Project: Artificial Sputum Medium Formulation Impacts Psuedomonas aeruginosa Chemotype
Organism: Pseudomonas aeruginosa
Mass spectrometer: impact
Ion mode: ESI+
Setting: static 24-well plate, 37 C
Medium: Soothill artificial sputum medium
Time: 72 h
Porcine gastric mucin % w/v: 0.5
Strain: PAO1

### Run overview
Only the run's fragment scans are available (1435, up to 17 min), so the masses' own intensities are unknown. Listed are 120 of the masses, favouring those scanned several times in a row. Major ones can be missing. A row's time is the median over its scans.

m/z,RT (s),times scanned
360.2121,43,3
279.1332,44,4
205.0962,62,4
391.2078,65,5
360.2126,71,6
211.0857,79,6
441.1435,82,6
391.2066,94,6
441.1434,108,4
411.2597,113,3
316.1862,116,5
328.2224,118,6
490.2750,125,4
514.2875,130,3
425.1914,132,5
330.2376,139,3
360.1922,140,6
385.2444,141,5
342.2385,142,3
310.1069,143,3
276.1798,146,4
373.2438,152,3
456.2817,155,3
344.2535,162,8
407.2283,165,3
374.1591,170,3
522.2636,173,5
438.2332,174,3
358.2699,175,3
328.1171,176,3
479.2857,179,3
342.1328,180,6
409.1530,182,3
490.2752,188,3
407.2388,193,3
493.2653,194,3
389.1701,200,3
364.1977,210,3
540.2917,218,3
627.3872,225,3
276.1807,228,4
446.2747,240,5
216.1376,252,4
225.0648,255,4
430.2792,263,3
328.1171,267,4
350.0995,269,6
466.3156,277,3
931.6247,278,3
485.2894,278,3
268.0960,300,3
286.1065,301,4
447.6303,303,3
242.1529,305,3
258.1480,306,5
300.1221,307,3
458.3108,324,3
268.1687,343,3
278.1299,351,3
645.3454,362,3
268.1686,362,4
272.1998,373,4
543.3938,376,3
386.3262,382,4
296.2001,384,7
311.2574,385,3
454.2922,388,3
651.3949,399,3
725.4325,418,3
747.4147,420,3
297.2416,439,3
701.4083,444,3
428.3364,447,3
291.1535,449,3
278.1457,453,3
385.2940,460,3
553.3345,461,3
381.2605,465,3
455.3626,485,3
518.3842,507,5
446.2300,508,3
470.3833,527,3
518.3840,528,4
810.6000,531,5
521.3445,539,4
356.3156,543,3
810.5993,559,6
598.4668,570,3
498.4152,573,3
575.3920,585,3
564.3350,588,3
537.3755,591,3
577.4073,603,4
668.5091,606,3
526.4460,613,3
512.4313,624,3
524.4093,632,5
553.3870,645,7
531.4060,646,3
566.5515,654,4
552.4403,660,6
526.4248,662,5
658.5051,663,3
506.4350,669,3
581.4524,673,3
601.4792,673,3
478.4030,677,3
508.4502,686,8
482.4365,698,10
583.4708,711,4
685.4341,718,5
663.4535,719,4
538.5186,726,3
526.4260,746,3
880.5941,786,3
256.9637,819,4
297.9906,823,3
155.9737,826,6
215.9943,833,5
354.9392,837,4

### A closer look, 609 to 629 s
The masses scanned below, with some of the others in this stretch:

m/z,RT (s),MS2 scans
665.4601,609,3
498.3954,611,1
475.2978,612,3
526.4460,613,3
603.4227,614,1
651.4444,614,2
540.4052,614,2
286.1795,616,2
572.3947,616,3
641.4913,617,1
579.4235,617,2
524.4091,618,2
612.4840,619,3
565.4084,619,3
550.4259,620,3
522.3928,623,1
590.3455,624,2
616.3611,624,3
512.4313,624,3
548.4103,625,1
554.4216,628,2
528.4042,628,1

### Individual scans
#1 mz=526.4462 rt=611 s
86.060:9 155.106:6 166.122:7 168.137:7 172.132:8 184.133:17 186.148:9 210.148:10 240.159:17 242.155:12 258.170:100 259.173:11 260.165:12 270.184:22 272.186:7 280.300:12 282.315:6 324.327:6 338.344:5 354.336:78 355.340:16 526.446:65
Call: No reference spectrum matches. Ranked ion formulas (unconfirmed): C31H60NO5+ 0.76. If C31H60NO5+: peaks explained: 354.336 C22H44NO2+, 324.327 C21H42NO+, 282.315 C19H40N+, 280.300 C19H38N+, 270.184 C18H24NO+, 260.165 C16H22NO2+, 258.170 C13H24NO4+, 242.155 C16H20NO+, 240.159 C13H22NO3+, 210.148 C12H20NO2+, 186.148 C10H20NO2+, 184.133 C10H18NO2+, 172.132 C9H18NO2+, 168.137 C10H18NO+, 166.122 C10H16NO+, 155.106 C9H15O2+.

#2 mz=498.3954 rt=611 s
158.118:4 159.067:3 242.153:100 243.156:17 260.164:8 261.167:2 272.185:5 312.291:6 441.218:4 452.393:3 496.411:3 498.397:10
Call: Ion formula probably C32H52NO3+.
Fragment ions: 158.118 = C8H16NO2+ | 242.153 = C16H20NO+ | 260.164 = C16H22NO2+ | 498.397 = C32H52NO3+ precursor

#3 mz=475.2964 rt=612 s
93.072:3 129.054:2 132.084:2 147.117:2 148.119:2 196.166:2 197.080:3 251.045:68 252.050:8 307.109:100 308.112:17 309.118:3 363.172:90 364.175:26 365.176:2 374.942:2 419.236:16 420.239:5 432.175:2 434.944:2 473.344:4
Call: Likely formula C28H43O4P ([M+H]+, ion C28H44O4P+).
Fragment ions: 251.045 = C12H12O4P+ | 307.109 = C16H20O4P+ | 363.172 = C20H28O4P+

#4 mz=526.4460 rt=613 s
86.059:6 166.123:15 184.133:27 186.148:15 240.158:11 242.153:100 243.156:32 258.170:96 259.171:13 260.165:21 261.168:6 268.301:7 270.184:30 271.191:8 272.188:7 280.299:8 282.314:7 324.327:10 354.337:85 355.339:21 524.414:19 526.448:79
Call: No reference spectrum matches. Ranked ion formulas (unconfirmed): C31H60NO5+ 0.66. If C31H60NO5+: assigned product ions: 354.337 C22H44NO2+, 324.327 C21H42NO+, 282.314 C19H40N+, 280.299 C19H38N+, 271.191 C15H27O4+, 270.184 C18H24NO+, 268.301 C18H38N+, 260.165 C16H22NO2+, 258.170 C13H24NO4+, 242.153 C16H20NO+, 240.158 C13H22NO3+, 186.148 C10H20NO2+, 184.133 C10H18NO2+, 166.123 C10H16NO+.

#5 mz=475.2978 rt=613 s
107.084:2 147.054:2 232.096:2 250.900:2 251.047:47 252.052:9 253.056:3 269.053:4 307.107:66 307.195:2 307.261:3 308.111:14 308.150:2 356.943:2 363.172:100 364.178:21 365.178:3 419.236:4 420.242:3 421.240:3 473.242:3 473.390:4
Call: Likely formula C28H43O4P ([M+H]+, ion C28H44O4P+). Class: Organic phosphoric acids and derivatives.
Fragment ions: 307.107 = C16H20O4P+ | 363.172 = C20H28O4P+ | 419.236 = C24H36O4P+

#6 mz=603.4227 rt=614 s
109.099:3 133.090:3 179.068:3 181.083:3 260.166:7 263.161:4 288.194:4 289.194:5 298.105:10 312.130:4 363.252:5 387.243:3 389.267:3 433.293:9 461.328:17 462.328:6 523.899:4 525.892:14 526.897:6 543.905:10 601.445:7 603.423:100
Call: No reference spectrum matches. No formula scored well.

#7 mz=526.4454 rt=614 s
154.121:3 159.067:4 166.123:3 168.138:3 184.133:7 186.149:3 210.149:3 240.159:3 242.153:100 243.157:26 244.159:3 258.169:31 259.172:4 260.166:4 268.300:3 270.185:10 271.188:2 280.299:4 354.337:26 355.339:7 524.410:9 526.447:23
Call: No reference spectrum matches. Ranked ion formulas (unconfirmed): C31H60NO5+ 0.80. If C31H60NO5+: fragments: 354.337 C22H44NO2+, 280.299 C19H38N+, 270.185 C18H24NO+, 258.169 C13H24NO4+, 242.153 C16H20NO+, 184.133 C10H18NO2+.

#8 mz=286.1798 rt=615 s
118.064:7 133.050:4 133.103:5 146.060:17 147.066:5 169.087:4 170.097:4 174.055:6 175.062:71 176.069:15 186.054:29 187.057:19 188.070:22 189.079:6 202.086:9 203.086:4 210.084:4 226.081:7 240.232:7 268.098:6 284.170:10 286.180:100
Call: Likely formula C18H23NO2 ([M+H]+, ion C18H24NO2+).
Fragment ions: 146.060 = C9H8NO+ | 174.055 = C10H8NO2+ | 175.062 = C10H9NO2+• | 186.054 = C11H8NO2+ | 188.070 = C11H10NO2+ | 202.086 = C12H12NO2+ | 286.180 = C18H24NO2+ precursor
Ranked candidates for C18H23NO2 [M+H]+: 14% 1-hydroxy-2-(non-1-en-1-yl)quinolin-4-one, CCCCCCCC=Cc1cc(=O)c2ccccc2n1O | 4% 3-(3-cyclohexylpropyl)-4-hydroxy-1H-quinolin-2-one, O=c1[nH]c2ccccc2c(O)c1CCCC1CCCCC1 | 3% 1-hydroxy-2-[(E)-non-2-enyl]quinolin-4-one, CCCCCCC=CCc1cc(=O)c2ccccc2n1O | 79% something else

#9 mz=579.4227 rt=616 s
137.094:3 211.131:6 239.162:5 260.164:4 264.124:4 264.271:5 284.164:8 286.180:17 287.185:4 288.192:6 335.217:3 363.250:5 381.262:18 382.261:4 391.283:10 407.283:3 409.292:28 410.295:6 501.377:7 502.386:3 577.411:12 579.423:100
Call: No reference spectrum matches. No formula scored well. Precursor loses C6H6 to 501.377.

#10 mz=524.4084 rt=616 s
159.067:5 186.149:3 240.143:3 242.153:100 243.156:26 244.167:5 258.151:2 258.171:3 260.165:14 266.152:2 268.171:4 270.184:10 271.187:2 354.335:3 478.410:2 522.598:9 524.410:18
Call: Likely formula C34H53NO3 ([M+H]+, ion C34H54NO3+). This scan alone may not settle the call.
Fragment ions: 242.153 = C16H20NO+ | 260.165 = C16H22NO2+ | 270.184 = C18H24NO+ | 524.410 = C34H54NO3+ precursor

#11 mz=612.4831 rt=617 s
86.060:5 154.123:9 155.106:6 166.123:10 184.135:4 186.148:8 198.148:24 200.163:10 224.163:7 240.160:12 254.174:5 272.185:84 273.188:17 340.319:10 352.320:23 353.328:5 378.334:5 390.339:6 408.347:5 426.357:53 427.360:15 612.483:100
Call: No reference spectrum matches. No formula scored well. Fragments with one fitting formula: 166.123 C10H16NO+, 154.123 C9H16NO+, 86.060 C4H8NO+.

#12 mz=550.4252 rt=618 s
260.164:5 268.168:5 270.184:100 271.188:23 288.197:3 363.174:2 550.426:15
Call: Ion formula probably C36H56NO3+.
Fragment ions: 260.164 = C16H22NO2+ | 268.168 = C18H22NO+ | 270.184 = C18H24NO+ | 550.426 = C36H56NO3+ precursor
Ranked candidates for C36H55NO3 [M+H]+: 11% CCCCCC=CCC=CCCCCCCCC(=O)OCCCCCCCCCc1cc(=O)c2ccccc2[nH]1 (in silico) | 89% something else

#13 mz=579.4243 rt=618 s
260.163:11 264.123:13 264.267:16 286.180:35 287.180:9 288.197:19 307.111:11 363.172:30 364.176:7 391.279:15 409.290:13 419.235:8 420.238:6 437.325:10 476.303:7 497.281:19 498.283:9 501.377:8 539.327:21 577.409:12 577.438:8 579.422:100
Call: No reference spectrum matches. No formula scored well. Precursor loses C6H6 to 501.377.

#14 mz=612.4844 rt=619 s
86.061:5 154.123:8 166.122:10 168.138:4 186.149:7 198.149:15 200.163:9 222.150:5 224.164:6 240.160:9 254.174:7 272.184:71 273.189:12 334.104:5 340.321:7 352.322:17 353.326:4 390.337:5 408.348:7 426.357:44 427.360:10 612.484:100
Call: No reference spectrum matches. No formula scored well. Fragments with one fitting formula: 168.138 C10H18NO+, 154.123 C9H16NO+, 86.061 C4H8NO+.

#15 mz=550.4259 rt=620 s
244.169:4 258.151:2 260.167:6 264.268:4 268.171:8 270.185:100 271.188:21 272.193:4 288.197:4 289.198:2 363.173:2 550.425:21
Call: Ion formula probably C36H56NO3+.
Fragment ions: 244.169 = C16H22NO+ | 264.268 = C18H34N+ | 268.171 = C18H22NO+ | 270.185 = C18H24NO+ | 288.197 = C18H26NO2+ | 550.425 = C36H56NO3+ precursor
Ranked candidates for C36H55NO3 [M+H]+: 11% CCCCCC=CCC=CCCCCCCCC(=O)OCCCCCCCCCc1cc(=O)c2ccccc2[nH]1 (in silico) | 89% something else

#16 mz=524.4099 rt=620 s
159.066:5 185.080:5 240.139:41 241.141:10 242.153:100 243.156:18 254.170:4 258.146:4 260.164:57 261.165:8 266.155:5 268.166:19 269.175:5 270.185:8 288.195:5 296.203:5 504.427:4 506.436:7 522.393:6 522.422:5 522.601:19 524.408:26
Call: Likely formula C34H53NO3 ([M+H]+, ion C34H54NO3+). This scan alone may not settle the call.
Fragment ions: 240.139 = C16H18NO+ | 242.153 = C16H20NO+ | 260.164 = C16H22NO2+ | 266.155 = C18H20NO+ | 270.185 = C18H24NO+ | 288.195 = C18H26NO2+ | 524.408 = C34H54NO3+ precursor

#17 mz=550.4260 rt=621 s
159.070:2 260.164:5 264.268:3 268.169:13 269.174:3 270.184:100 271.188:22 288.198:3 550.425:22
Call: Ion formula probably C36H56NO3+.
Fragment ions: 260.164 = C16H22NO2+ | 268.169 = C18H22NO+ | 270.184 = C18H24NO+ | 550.425 = C36H56NO3+ precursor
Ranked candidates for C36H55NO3 [M+H]+: 11% CCCCCC=CCC=CCCCCCCCC(=O)OCCCCCCCCCc1cc(=O)c2ccccc2[nH]1 (in silico) | 89% something else

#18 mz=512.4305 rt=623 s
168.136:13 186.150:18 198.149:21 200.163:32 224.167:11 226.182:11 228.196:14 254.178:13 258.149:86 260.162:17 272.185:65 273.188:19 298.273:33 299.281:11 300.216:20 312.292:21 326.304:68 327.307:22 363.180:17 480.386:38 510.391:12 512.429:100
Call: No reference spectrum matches. Ranked ion formulas (unconfirmed): C30H58NO5+ 0.60. If C30H58NO5+: assigned ions: 326.304 C20H40NO2+, 300.216 C16H30NO4+, 298.273 C18H36NO2+, 272.185 C14H26NO4+, 260.162 C16H22NO2+, 228.196 C13H26NO2+, 200.163 C11H22NO2+, 198.149 C11H20NO2+.

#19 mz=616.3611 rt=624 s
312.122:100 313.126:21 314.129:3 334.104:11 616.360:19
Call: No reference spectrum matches. Ranked ion formulas (unconfirmed): C31H55NO9P+ 0.19.

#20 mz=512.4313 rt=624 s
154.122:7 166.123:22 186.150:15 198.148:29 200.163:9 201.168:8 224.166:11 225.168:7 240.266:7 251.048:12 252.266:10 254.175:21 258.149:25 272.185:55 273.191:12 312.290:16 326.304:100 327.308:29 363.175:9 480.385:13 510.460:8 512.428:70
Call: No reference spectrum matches. Ranked ion formulas (unconfirmed): C30H58NO5+ 0.32. Fragments with one fitting formula: 166.123 C10H16NO+.

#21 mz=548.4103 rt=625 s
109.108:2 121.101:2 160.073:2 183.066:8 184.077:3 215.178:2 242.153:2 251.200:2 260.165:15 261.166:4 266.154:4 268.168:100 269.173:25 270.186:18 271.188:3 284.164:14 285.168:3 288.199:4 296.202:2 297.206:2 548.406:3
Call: Ion formula probably C36H54NO3+.
Fragment ions: 260.165 = C16H22NO2+ | 266.154 = C18H20NO+ | 268.168 = C18H22NO+ | 270.186 = C18H24NO+ | 284.164 = C18H22NO2+ | 548.406 = C36H54NO3+ precursor

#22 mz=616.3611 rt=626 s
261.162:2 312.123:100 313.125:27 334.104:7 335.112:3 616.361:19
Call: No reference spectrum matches. Ranked ion formulas (unconfirmed): C31H55NO9P+ 0.14.

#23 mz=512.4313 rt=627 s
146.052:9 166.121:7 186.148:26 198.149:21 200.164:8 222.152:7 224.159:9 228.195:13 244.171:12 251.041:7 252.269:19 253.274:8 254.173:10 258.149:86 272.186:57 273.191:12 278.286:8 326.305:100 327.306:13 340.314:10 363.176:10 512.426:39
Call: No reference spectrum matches. Ranked ion formulas (unconfirmed): C30H58NO5+ 0.42.

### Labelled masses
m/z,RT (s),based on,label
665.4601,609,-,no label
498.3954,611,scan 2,tentatively C32H52NO3+
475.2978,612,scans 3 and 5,probably C28H43O4P [M+H]+
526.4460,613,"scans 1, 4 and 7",no label
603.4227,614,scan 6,no label
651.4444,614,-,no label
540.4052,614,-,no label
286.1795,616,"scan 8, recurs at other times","probably C18H23NO2 [M+H]+ (perhaps background, or a peak's tail)"
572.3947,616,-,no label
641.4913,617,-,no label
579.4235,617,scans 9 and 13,no label
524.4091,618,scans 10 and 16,probably C34H53NO3 [M+H]+
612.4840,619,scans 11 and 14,no label
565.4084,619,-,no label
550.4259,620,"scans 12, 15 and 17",tentatively C36H56NO3+
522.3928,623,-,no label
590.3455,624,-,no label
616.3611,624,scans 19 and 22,no label
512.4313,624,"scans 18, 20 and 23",no label
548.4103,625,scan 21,tentatively C36H54NO3+
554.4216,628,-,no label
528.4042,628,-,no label